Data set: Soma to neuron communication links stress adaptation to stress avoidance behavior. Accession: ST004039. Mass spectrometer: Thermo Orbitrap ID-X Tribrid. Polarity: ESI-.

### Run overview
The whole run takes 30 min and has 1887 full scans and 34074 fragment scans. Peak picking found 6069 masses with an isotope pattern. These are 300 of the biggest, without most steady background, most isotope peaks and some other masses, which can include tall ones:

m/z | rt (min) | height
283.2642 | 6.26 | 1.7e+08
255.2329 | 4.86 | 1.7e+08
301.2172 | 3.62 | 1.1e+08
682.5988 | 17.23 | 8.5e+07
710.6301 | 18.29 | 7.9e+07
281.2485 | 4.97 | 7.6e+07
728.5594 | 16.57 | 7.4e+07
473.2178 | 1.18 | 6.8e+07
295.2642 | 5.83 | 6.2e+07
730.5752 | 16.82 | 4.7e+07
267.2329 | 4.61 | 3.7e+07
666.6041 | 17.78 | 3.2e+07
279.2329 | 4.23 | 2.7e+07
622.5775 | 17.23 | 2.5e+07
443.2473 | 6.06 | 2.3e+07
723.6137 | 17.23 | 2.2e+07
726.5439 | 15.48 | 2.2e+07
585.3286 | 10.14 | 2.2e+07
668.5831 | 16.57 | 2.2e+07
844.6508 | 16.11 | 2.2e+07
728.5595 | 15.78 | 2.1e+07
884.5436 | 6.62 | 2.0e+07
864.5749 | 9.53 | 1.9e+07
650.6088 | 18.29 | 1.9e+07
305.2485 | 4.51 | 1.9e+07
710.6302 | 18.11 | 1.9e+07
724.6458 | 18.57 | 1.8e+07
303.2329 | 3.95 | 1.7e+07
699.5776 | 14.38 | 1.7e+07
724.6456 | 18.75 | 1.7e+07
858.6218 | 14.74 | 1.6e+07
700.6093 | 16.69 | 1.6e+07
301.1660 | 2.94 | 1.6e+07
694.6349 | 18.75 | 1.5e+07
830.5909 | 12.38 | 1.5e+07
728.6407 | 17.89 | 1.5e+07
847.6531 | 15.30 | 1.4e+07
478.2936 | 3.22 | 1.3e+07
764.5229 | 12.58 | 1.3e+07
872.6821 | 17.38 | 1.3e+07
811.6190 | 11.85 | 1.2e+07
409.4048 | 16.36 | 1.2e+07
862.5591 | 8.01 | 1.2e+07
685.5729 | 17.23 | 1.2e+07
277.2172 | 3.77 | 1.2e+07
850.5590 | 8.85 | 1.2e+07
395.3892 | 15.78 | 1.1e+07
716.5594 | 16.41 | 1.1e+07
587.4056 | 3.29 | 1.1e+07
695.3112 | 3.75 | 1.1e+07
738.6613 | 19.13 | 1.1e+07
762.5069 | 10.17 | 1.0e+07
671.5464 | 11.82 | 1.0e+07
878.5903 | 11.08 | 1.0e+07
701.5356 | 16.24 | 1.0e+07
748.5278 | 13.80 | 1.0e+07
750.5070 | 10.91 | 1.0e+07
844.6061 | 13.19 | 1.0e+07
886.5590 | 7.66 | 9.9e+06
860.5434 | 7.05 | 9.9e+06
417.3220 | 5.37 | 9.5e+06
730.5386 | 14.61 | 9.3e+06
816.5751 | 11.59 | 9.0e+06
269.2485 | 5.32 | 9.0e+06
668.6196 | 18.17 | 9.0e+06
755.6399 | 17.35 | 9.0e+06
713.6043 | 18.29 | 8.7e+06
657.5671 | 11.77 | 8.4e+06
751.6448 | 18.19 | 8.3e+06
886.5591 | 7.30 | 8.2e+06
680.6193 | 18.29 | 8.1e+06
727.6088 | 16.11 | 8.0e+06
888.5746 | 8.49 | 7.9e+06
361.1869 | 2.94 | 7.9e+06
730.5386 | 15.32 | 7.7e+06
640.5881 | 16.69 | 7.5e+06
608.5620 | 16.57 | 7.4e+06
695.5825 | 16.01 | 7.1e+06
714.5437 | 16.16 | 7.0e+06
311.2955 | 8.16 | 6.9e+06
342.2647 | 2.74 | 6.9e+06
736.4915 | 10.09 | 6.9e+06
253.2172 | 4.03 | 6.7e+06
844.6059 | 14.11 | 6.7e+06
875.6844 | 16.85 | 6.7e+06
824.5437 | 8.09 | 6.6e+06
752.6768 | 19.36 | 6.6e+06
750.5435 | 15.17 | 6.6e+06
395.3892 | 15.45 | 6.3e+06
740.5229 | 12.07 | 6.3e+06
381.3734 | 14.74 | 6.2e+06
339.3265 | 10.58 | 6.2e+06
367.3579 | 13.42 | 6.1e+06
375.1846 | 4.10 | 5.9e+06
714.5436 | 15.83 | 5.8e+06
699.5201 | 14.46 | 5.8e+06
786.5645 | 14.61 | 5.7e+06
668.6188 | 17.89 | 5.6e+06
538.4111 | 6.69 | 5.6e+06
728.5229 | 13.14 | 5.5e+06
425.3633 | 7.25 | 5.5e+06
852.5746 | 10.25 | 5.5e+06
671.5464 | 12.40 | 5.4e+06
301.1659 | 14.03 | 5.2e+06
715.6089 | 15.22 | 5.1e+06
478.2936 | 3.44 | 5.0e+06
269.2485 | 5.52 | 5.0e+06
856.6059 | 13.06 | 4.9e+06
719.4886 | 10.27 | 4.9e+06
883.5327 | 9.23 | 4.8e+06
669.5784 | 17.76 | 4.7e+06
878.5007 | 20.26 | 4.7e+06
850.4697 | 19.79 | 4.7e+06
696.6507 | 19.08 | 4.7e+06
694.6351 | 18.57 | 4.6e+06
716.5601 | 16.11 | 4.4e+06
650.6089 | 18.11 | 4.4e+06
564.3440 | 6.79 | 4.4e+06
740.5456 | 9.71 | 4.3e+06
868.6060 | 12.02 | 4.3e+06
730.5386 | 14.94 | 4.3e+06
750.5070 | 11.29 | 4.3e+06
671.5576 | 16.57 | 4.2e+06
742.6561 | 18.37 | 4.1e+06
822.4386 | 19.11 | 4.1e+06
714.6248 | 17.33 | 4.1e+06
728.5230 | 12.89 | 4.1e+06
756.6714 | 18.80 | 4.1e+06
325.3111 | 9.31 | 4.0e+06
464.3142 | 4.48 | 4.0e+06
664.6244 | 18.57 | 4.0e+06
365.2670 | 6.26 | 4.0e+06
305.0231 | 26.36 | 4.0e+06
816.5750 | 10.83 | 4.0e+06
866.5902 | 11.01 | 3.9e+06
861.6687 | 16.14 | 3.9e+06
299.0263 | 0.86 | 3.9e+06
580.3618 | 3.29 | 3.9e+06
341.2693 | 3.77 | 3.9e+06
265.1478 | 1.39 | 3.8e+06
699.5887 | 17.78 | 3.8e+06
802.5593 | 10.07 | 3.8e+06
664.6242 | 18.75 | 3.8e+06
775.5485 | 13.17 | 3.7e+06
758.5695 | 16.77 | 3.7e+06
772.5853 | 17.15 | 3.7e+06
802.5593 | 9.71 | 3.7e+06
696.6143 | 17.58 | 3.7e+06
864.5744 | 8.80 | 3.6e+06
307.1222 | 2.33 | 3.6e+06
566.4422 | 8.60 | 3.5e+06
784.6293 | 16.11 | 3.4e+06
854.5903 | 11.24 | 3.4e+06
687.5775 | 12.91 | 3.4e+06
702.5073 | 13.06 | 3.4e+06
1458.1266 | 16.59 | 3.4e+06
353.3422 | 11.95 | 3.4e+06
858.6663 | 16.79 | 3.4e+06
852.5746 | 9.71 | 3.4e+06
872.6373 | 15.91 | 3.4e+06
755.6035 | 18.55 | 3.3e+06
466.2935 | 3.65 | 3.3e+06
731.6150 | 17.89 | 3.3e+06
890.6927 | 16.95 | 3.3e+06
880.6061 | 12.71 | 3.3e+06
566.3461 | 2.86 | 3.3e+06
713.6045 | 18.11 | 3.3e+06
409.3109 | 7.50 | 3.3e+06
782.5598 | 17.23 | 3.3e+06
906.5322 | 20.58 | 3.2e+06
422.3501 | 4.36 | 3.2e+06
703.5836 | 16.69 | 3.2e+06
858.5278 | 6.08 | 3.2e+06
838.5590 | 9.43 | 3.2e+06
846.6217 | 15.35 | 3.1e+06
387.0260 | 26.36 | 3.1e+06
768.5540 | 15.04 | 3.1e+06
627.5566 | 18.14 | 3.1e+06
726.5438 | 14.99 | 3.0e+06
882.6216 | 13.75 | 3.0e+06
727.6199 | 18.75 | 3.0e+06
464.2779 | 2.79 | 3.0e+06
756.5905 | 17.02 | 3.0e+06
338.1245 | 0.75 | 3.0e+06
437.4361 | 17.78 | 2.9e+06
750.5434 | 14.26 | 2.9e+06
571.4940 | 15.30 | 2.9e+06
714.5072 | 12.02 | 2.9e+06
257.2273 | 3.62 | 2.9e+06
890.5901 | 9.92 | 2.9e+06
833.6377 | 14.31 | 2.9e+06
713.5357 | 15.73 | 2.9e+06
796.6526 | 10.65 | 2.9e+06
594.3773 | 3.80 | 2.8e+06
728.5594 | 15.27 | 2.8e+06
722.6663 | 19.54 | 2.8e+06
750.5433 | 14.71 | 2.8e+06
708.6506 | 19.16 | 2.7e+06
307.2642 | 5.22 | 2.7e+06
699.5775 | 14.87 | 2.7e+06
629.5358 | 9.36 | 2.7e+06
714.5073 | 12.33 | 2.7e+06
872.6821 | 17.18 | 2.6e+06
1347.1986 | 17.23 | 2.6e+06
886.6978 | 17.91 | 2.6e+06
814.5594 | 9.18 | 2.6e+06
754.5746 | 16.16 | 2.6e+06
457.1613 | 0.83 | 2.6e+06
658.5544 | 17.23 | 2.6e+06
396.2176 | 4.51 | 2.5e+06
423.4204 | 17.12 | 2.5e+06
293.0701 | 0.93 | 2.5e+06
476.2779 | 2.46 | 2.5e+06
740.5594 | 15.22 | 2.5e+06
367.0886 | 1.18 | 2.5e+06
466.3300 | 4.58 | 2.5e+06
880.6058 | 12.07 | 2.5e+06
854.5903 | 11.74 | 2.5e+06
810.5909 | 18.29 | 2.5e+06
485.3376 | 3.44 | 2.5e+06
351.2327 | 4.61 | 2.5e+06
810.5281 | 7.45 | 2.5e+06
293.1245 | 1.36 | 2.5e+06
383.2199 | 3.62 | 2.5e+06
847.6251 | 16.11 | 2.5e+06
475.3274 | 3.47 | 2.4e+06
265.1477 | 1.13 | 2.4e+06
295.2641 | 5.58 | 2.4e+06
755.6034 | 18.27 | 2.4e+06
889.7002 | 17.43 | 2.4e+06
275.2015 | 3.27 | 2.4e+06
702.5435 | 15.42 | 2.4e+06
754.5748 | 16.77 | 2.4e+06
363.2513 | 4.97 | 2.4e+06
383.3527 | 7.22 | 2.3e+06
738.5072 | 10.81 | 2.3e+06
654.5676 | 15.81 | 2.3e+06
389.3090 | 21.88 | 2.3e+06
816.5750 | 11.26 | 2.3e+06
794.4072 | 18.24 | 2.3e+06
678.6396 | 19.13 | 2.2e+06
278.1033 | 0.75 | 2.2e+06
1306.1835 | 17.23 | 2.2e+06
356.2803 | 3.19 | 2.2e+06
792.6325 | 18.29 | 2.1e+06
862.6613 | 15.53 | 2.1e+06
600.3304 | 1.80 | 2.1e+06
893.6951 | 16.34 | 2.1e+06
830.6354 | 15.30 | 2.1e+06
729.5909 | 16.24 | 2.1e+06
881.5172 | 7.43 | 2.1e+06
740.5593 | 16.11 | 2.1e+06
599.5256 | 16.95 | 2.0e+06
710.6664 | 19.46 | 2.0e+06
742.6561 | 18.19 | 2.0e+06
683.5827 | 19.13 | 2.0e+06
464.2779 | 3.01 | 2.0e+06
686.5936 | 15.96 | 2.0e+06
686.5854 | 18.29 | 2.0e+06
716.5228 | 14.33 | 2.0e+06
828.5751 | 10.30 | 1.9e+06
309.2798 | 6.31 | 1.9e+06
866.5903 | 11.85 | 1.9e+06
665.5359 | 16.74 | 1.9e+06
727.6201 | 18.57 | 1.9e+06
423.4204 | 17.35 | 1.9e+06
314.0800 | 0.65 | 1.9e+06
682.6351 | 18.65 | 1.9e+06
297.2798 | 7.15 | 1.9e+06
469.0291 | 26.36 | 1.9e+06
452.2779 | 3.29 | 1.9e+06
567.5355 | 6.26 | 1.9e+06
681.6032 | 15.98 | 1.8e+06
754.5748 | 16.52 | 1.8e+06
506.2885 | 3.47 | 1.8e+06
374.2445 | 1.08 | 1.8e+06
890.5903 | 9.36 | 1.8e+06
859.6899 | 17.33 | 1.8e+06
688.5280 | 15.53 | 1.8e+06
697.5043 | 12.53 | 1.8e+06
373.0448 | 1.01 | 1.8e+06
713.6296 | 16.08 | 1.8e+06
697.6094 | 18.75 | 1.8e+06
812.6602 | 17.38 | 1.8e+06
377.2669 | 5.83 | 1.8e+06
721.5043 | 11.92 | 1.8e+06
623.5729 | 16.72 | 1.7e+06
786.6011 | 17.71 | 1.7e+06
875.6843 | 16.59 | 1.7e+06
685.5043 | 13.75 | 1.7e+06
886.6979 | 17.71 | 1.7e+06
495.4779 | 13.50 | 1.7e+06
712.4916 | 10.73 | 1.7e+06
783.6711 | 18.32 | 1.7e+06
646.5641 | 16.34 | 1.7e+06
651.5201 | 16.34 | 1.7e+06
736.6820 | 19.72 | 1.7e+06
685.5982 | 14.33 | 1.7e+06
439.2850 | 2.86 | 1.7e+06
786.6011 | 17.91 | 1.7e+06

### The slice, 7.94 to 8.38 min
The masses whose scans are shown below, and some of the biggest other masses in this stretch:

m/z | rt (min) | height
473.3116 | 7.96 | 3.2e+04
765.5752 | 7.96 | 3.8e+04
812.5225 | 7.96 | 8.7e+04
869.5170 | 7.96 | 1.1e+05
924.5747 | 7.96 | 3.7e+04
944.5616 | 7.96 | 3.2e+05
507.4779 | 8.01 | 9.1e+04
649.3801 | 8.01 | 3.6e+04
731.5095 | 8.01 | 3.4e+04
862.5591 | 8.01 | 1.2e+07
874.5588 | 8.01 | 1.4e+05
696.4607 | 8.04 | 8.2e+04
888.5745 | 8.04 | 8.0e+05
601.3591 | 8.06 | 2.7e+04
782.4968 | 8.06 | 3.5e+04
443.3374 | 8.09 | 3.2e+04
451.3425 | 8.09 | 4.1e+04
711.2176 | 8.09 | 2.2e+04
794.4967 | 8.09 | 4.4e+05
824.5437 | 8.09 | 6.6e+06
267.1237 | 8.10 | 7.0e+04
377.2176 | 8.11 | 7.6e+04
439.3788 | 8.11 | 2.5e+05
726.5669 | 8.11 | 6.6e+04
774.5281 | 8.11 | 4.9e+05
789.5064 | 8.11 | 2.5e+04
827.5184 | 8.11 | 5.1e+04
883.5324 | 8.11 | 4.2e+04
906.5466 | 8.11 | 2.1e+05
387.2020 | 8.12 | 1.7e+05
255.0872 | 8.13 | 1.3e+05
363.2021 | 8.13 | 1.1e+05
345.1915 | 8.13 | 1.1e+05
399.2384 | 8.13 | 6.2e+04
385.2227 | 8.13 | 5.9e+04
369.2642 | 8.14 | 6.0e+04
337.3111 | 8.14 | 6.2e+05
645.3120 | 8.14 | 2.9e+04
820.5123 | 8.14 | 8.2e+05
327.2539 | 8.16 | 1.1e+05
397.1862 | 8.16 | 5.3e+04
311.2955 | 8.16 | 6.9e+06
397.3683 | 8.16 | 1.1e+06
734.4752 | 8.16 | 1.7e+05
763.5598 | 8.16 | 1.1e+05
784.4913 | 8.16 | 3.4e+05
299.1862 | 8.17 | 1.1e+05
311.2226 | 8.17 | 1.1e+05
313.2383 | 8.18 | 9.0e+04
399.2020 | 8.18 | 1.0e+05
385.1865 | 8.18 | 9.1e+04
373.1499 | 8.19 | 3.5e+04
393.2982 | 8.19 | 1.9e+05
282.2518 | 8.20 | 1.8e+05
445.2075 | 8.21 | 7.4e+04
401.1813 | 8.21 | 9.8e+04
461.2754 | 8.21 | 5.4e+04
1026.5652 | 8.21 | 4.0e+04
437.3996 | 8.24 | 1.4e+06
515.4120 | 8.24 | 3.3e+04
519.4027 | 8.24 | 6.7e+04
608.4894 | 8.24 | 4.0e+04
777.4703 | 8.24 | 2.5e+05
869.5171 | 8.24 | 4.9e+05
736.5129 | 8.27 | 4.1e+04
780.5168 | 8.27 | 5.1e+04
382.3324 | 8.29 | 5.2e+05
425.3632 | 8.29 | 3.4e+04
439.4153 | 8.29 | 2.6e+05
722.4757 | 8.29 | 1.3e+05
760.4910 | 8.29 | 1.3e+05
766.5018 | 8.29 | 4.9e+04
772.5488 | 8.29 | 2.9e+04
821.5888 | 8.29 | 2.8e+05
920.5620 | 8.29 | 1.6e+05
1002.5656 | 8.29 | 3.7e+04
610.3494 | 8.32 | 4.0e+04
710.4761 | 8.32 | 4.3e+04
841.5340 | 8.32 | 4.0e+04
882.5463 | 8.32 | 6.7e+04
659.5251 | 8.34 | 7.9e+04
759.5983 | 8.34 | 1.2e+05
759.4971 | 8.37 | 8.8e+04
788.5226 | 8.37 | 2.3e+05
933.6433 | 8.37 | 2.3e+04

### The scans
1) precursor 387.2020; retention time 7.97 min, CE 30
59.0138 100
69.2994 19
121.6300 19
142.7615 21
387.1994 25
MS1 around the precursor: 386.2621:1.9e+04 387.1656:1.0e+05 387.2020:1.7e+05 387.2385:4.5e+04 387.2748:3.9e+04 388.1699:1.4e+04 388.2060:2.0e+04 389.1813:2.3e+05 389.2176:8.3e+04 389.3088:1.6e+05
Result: The ion is C19H31O8-. This scan alone may not settle the call. The spectrum may be mixed.
Peak assignments: 387.1994 = C19H31O8- precursor; 59.0138 = C2H3O2-

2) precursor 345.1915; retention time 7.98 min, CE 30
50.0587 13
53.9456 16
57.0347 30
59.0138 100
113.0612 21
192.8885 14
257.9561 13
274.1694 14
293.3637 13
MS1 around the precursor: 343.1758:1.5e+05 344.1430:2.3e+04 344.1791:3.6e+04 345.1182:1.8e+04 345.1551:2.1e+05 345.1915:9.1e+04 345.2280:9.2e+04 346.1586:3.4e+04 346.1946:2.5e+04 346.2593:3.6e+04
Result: The ion is C17H29O7-. This scan alone may not settle the call. The spectrum may be mixed.
Peak assignments: 113.0612 = C6H9O2-; 59.0138 = C2H3O2-; 57.0347 = C3H5O-

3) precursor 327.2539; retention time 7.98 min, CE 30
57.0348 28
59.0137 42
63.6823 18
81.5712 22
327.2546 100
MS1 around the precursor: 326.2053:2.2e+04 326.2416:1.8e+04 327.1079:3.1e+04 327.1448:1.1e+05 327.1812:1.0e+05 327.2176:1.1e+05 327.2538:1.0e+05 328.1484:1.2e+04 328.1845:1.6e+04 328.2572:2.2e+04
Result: The ion is C19H35O4-. The spectrum may be mixed.
Peak assignments: 327.2546 = C19H35O4- precursor; 59.0137 = C2H3O2-; 57.0348 = C3H5O-

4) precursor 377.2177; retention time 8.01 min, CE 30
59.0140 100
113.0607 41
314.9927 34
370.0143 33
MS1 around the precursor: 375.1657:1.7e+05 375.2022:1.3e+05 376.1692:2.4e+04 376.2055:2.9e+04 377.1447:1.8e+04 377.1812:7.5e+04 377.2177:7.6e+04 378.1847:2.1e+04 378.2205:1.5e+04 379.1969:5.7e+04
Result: The ion is C18H33O8-.
Peak assignments: 113.0607 = C6H9O2-; 59.0140 = C2H3O2-

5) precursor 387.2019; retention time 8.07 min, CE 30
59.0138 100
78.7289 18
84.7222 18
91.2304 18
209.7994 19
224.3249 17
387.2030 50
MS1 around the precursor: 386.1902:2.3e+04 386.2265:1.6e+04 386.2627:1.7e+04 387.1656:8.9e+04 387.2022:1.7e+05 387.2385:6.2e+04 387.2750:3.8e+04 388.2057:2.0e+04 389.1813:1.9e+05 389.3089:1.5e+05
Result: The ion is C19H31O8-. This scan alone may not settle the call. The spectrum may be mixed.
Peak assignments: 387.2030 = C19H31O8- precursor; 59.0138 = C2H3O2-

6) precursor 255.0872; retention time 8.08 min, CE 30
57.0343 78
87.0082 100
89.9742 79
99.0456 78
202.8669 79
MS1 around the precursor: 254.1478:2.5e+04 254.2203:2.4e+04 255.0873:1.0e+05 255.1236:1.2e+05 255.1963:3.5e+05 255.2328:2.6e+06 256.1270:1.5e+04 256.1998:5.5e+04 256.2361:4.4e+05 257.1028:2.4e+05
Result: The ion is C12H15O6-.
Peak assignments: 99.0456 = C5H7O2-; 87.0082 = C3H3O3-; 57.0343 = C3H5O-

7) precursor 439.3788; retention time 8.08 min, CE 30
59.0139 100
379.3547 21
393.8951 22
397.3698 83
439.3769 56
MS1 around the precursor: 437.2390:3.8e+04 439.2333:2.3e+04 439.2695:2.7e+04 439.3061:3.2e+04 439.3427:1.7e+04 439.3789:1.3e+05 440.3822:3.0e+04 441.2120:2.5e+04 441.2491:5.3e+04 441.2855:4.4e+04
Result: The ion is C27H51O4-. Likely class: Fatty Acyls.
Peak assignments: 439.3769 = C27H51O4- precursor; 397.3698 = C25H49O3-; 59.0139 = C2H3O2-

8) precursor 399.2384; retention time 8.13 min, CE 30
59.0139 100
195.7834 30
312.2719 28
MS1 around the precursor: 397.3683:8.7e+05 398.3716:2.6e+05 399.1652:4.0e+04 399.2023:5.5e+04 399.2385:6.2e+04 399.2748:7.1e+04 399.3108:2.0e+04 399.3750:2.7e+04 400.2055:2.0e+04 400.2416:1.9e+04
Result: The ion is C21H35O7-.
Peak assignments: 59.0139 = C2H3O2-

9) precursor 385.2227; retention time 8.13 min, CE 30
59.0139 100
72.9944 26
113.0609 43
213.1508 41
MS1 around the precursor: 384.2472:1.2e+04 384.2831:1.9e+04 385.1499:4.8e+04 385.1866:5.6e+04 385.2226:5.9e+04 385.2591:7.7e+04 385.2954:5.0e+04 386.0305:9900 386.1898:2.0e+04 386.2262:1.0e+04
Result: The ion is C20H33O7-.
Peak assignments: 113.0609 = C6H9O2-; 59.0139 = C2H3O2-

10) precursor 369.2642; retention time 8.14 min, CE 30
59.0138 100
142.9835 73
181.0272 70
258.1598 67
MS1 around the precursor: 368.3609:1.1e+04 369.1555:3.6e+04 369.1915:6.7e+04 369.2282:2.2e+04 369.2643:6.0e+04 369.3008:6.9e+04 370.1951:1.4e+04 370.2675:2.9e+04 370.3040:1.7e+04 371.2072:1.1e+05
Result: Tentative composition C21H37O5-. The spectrum may be mixed.

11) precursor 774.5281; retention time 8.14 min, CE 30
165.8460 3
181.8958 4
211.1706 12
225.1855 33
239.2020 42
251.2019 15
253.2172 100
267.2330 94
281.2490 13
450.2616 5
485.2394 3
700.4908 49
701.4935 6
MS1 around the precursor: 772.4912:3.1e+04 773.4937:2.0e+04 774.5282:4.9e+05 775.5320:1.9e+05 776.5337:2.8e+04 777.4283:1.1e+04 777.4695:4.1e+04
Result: [M+CH3COO]- of PC 31:2, C39H74NO8P (rule-based lipid annotation). Sum composition; the individual chains are not resolved.
Peak assignments: 700.4908 = C38H71NO8P-; 450.2616 = C21H41NO7P-; 281.2490 = C18H33O2-; 267.2330 = C17H31O2-; 253.2172 = C16H29O2-; 251.2019 = C16H27O2-; 239.2020 = C15H27O2-; 225.1855 = C14H25O2-; 211.1706 = C13H23O2-

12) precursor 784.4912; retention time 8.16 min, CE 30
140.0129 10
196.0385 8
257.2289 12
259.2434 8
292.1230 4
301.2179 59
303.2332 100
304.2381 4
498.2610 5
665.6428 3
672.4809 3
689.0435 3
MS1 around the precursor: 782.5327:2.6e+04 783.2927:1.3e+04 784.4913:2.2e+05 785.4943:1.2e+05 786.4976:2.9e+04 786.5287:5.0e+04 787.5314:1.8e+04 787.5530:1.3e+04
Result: [M-H]- of PE 20:4_20:5, C45H72NO8P (rule-based lipid annotation).
Peak assignments: 303.2332 = C20H31O2-; 301.2179 = C20H29O2-; 259.2434 = C19H31-; 196.0385 = C5H11NO5P-

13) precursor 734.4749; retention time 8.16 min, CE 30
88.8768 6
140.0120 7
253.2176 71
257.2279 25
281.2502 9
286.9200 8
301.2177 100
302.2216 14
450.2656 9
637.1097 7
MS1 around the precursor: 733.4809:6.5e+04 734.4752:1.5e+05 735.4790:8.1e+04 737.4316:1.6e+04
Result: Level 3: PE 16:1_20:5 | C41H70NO8P | [M-H]-. Chain lengths come from the fragments; sn-positions and double-bond positions are open.
Peak assignments: 301.2177 = C20H29O2-; 257.2279 = C19H29-; 253.2176 = C16H29O2-; 140.0120 = C2H7NO4P-

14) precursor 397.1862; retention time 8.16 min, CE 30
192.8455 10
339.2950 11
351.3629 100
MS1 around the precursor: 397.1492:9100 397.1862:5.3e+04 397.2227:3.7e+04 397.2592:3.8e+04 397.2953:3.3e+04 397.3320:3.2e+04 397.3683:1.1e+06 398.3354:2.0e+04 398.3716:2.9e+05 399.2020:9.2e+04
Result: Tentative composition C20H29O8-. Another ion of the same compound would help confirm this. The spectrum may be mixed.

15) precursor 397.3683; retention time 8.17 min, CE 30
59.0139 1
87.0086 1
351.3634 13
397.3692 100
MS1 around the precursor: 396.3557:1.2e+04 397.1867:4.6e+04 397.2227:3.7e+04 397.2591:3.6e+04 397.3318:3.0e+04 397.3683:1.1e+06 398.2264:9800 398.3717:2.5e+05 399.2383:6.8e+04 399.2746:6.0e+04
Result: The ion is C25H49O3-.
Peak assignments: 397.3692 = C25H49O3- precursor; 351.3634 = C24H47O-; 87.0086 = C3H3O3-; 59.0139 = C2H3O2-

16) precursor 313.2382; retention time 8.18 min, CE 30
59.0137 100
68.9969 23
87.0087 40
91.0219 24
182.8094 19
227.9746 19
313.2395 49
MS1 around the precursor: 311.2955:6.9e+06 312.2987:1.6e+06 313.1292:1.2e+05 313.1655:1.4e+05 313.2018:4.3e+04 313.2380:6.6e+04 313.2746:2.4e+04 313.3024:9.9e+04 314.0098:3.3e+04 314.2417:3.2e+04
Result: Formula: undetermined. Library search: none. The spectrum may be mixed.

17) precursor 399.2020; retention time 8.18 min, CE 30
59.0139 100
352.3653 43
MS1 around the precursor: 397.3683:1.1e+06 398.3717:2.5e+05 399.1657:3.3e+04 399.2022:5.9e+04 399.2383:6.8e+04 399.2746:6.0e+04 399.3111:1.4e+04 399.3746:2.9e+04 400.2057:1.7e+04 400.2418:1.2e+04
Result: Tentative composition C20H31O8-. This scan alone may not settle the call. The spectrum may be mixed.
Peak assignments: 59.0139 = C2H3O2-

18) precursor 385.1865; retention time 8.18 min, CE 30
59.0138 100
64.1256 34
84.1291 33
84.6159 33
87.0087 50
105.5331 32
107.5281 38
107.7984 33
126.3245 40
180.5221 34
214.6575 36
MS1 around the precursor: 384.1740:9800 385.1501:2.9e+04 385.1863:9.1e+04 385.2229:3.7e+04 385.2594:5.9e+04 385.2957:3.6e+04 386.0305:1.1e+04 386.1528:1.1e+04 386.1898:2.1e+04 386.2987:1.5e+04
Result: The ion is C19H29O8-. Some main peaks are unassigned, so the spectrum may be mixed. The spectrum may be mixed.

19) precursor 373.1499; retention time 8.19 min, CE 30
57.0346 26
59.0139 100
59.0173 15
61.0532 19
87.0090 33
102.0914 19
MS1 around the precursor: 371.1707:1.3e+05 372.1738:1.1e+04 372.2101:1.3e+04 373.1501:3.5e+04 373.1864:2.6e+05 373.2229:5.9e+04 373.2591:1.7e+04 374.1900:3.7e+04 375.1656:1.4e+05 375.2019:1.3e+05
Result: Tentative composition C17H25O9-. This scan alone may not settle the call. The spectrum may be mixed.
Peak assignments: 87.0090 = C3H3O3-; 59.0139 = C2H3O2-; 57.0346 = C3H5O-

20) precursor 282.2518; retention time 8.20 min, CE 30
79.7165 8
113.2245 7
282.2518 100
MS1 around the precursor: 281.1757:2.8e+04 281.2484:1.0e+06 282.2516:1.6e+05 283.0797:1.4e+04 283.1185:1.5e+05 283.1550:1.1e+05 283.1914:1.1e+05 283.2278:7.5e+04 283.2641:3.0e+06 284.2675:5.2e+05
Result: Tentative composition C18H33O2-. The selected precursor is its M+1 isotope peak.

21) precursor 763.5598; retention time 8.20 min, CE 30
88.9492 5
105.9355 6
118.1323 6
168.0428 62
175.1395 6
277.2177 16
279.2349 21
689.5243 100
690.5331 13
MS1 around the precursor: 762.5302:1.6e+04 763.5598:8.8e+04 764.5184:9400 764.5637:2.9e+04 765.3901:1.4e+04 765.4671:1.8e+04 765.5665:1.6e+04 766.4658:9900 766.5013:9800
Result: A weak lead: SM 33:1;O3, C38H77N2O7P, [M+CH3COO]-.
Peak assignments: 689.5243 = C37H74N2O7P-; 277.2177 = C18H29O2-; 168.0428 = C4H11NO4P-

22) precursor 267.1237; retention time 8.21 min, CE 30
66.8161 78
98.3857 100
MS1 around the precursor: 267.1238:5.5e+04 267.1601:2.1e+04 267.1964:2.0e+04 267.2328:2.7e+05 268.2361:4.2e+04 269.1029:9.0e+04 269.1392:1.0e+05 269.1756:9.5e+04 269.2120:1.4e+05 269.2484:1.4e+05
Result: Tentative composition C14H19O5-. Another ion of the same compound would help confirm this. The spectrum may be mixed.

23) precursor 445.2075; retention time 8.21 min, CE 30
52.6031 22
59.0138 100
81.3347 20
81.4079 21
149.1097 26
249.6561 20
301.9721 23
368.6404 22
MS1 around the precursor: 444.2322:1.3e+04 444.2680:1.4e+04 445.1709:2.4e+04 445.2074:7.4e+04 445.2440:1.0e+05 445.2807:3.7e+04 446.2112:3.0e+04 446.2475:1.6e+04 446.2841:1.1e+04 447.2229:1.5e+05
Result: Tentative composition C21H33O10-. This scan alone may not settle the call. Some main peaks are unassigned, so the spectrum may be mixed. The spectrum may be mixed.

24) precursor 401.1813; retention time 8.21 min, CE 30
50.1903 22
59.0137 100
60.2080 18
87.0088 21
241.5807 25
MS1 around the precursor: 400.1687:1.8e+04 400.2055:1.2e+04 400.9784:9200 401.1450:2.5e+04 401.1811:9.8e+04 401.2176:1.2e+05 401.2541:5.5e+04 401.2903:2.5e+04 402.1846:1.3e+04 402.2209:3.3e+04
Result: The ion is C19H29O9-. The spectrum may be mixed.
Peak assignments: 87.0088 = C3H3O3-; 59.0137 = C2H3O2-

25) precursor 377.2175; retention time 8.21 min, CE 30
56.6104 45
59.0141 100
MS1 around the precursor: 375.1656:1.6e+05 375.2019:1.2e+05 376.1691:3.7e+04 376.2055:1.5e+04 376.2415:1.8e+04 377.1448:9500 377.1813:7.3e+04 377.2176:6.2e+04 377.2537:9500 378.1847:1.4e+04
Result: The ion is C18H33O8-. This scan alone may not settle the call. The spectrum may be mixed.
Peak assignments: 59.0141 = C2H3O2-

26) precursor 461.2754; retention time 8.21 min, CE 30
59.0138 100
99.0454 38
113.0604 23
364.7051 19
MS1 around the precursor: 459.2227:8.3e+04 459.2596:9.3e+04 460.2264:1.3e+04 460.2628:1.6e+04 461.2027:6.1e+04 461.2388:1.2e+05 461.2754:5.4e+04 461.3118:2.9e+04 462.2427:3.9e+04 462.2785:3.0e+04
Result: Tentative composition C23H41O9-. Another ion of the same compound would help confirm this. The spectrum may be mixed.
Peak assignments: 113.0604 = C6H9O2-; 99.0454 = C5H7O2-; 59.0138 = C2H3O2-

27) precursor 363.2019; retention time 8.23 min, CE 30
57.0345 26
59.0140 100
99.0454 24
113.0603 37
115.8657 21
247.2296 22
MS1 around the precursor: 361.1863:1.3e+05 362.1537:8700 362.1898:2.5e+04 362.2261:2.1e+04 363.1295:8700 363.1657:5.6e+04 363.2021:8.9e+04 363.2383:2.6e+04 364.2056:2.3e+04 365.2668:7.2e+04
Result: The ion is C17H31O8-.
Peak assignments: 113.0603 = C6H9O2-; 99.0454 = C5H7O2-; 59.0140 = C2H3O2-; 57.0345 = C3H5O-

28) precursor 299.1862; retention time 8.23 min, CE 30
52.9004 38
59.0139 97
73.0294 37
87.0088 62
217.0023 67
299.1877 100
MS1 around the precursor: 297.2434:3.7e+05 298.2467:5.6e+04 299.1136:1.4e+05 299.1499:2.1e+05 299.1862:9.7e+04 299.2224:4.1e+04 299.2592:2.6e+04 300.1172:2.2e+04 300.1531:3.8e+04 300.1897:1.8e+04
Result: Tentative composition C16H27O5-. The spectrum may be mixed.
Peak assignments: 299.1877 = C16H27O5- precursor; 87.0088 = C3H3O3-; 73.0294 = C3H5O2-; 59.0139 = C2H3O2-

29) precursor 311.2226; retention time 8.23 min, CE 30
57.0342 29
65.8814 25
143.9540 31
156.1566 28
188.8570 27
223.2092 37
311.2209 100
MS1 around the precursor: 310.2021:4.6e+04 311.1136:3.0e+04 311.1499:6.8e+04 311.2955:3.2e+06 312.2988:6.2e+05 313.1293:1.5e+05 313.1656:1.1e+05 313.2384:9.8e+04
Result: Tentative composition C18H31O4-. This scan alone may not settle the call. The spectrum may be mixed.

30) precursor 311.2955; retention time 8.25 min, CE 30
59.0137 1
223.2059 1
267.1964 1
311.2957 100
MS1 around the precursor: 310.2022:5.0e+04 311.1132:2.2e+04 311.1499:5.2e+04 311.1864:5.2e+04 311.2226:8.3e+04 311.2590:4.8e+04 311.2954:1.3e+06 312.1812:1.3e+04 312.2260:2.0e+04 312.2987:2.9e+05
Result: Likely formula C20H40O2 ([M-H]-, ion C20H39O2-).
Ranked candidates for C20H40O2 [M-H]-: 11% phytanate, CC(C)CCCC(C)CCCC(C)CCCC(C)CC(=O)O; 6% Octadecyl acetate, CCCCCCCCCCCCCCCCCCOC(C)=O; 6% 2,6,10,14-tetramethylhexadecanoic acid, CCC(C)CCCC(C)CCCC(C)CCCC(C)C(=O)O; 77% other
Peak assignments: 311.2957 = C20H39O2- precursor; 223.2059 = C15H27O-; 59.0137 = C2H3O2-

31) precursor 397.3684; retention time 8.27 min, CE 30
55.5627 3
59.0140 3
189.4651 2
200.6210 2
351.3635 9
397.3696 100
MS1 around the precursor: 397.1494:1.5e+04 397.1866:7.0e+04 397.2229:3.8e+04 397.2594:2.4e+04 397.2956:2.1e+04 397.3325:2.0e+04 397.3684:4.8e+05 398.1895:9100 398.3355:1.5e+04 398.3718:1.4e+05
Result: The ion is C25H49O3-.
Peak assignments: 397.3696 = C25H49O3- precursor; 351.3635 = C24H47O-; 59.0140 = C2H3O2-

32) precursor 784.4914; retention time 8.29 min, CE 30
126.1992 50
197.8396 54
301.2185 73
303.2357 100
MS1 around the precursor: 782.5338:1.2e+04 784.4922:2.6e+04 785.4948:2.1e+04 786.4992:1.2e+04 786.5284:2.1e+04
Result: Tentative composition C45H71NO8P-.

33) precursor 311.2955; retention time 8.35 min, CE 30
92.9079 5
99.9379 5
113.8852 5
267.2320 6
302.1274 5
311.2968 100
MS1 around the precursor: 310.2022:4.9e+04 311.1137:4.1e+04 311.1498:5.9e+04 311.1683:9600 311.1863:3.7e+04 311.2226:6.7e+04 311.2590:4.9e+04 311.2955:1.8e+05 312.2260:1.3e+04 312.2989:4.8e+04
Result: Tentative composition C20H39O2-. May be an in-source fragment. The spectrum may be mixed.

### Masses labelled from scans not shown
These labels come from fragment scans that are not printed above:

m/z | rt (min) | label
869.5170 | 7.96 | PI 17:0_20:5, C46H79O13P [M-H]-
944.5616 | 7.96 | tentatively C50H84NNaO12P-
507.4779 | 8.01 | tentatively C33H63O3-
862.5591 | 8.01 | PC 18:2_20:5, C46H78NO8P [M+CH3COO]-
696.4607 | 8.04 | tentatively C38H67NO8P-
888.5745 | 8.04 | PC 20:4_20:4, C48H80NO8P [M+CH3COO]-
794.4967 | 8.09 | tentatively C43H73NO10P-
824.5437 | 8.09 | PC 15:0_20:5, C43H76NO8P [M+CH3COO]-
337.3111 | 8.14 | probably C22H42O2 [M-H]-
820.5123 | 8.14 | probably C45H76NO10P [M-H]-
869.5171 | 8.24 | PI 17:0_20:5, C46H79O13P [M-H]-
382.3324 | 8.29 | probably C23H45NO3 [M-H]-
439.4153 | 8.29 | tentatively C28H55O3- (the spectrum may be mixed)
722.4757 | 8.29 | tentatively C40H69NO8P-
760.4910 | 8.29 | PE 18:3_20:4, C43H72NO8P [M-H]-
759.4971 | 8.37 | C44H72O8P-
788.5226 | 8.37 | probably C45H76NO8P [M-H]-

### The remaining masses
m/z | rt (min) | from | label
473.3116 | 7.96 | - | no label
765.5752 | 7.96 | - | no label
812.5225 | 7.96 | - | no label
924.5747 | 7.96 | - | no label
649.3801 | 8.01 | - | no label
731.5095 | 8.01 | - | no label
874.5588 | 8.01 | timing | probably [M+HCOO]- of the molecule that gives 888.5745 (PC 20:4_20:4)
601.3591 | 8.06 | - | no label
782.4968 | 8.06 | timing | probably [M-H+HCOONa]- of the molecule that gives 774.5281 (PC 31:2)
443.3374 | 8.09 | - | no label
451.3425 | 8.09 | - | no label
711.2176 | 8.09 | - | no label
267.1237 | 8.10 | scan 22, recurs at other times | tentatively C14H19O5- (the spectrum may be mixed) (perhaps background, or a peak's tail)
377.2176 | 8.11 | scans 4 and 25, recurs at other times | C18H33O8- (perhaps background, or a peak's tail)
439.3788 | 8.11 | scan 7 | C27H51O4-
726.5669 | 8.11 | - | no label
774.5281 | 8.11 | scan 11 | PC 31:2, C39H74NO8P [M+CH3COO]-
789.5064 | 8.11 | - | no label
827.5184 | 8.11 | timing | probably [M+NO3]- of the molecule that gives 824.5437 (PC 15:0_20:5)
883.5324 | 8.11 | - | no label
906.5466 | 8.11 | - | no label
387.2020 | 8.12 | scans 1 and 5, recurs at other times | probably C19H31O8- (the spectrum may be mixed) (perhaps background, or a peak's tail)
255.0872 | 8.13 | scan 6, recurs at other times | C12H15O6- (perhaps background, or a peak's tail)
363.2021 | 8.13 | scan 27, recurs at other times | C17H31O8- (perhaps background, or a peak's tail)
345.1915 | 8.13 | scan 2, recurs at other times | probably C17H29O7- (the spectrum may be mixed) (perhaps background, or a peak's tail)
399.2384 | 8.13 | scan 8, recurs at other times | C21H35O7- (perhaps background, or a peak's tail)
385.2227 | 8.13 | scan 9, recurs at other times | C20H33O7- (perhaps background, or a peak's tail)
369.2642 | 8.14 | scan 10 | tentatively C21H37O5- (the spectrum may be mixed)
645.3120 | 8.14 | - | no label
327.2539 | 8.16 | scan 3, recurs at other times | C19H35O4- (the spectrum may be mixed) (perhaps background, or a peak's tail)
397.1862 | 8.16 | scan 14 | tentatively C20H29O8- (the spectrum may be mixed)
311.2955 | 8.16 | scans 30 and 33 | probably C20H40O2 [M-H]-
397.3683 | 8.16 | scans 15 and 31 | C25H49O3-
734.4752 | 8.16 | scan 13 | PE 16:1_20:5, C41H70NO8P [M-H]-
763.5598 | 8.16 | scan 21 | tentatively SM 33:1;O3, C38H77N2O7P [M+CH3COO]-
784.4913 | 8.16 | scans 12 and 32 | PE 20:4_20:5, C45H72NO8P [M-H]-
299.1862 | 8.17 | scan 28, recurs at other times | tentatively C16H27O5- (the spectrum may be mixed) (perhaps background, or a peak's tail)
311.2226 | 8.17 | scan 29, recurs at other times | tentatively C18H31O4- (the spectrum may be mixed) (perhaps background, or a peak's tail)
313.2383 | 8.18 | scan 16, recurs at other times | no label (perhaps background, or a peak's tail)
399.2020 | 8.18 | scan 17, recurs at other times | tentatively C20H31O8- (the spectrum may be mixed) (perhaps background, or a peak's tail)
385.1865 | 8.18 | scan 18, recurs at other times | probably C19H29O8- (the spectrum may be mixed) (perhaps background, or a peak's tail)
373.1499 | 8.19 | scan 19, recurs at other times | tentatively C17H25O9- (the spectrum may be mixed) (perhaps background, or a peak's tail)
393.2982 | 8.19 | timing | probably [M-H+CH3COONa]- of the molecule that gives 311.2955 (C20H40O2)
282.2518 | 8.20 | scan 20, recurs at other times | perhaps an isotope peak of C18H33O2- (perhaps background, or a peak's tail)
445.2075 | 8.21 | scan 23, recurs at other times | tentatively C21H33O10- (the spectrum may be mixed) (perhaps background, or a peak's tail)
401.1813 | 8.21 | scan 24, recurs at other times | C19H29O9- (the spectrum may be mixed) (perhaps background, or a peak's tail)
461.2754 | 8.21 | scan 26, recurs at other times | tentatively C23H41O9- (the spectrum may be mixed) (perhaps background, or a peak's tail)
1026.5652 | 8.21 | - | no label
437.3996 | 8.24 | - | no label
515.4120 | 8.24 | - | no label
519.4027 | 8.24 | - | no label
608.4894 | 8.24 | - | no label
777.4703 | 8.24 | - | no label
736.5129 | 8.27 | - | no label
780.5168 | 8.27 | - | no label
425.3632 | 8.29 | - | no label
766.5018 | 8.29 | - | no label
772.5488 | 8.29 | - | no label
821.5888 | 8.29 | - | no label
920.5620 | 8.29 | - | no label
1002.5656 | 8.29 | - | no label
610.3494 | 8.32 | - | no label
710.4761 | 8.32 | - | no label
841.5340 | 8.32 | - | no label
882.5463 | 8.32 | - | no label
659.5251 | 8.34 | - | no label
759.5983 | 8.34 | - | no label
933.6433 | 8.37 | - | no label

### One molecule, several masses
- At 8.04 min, 2 masses probably come from one molecule, PC 20:4_20:4 (C48H80NO8P): 888.5745 [M+CH3COO]- and 874.5588 [M+HCOO]-.
- At 8.09 min, 2 masses probably come from one molecule, PC 15:0_20:5 (C43H76NO8P): 824.5437 [M+CH3COO]- and 827.5184 [M+NO3]-.
- At 8.11 min, 2 masses probably come from one molecule, PC 31:2 (C39H74NO8P): 774.5281 [M+CH3COO]- and 782.4968 [M-H+HCOONa]-.
- At 8.16 min, 2 masses probably come from one molecule, C20H40O2: 311.2955 [M-H]- and 393.2982 [M-H+CH3COONa]-.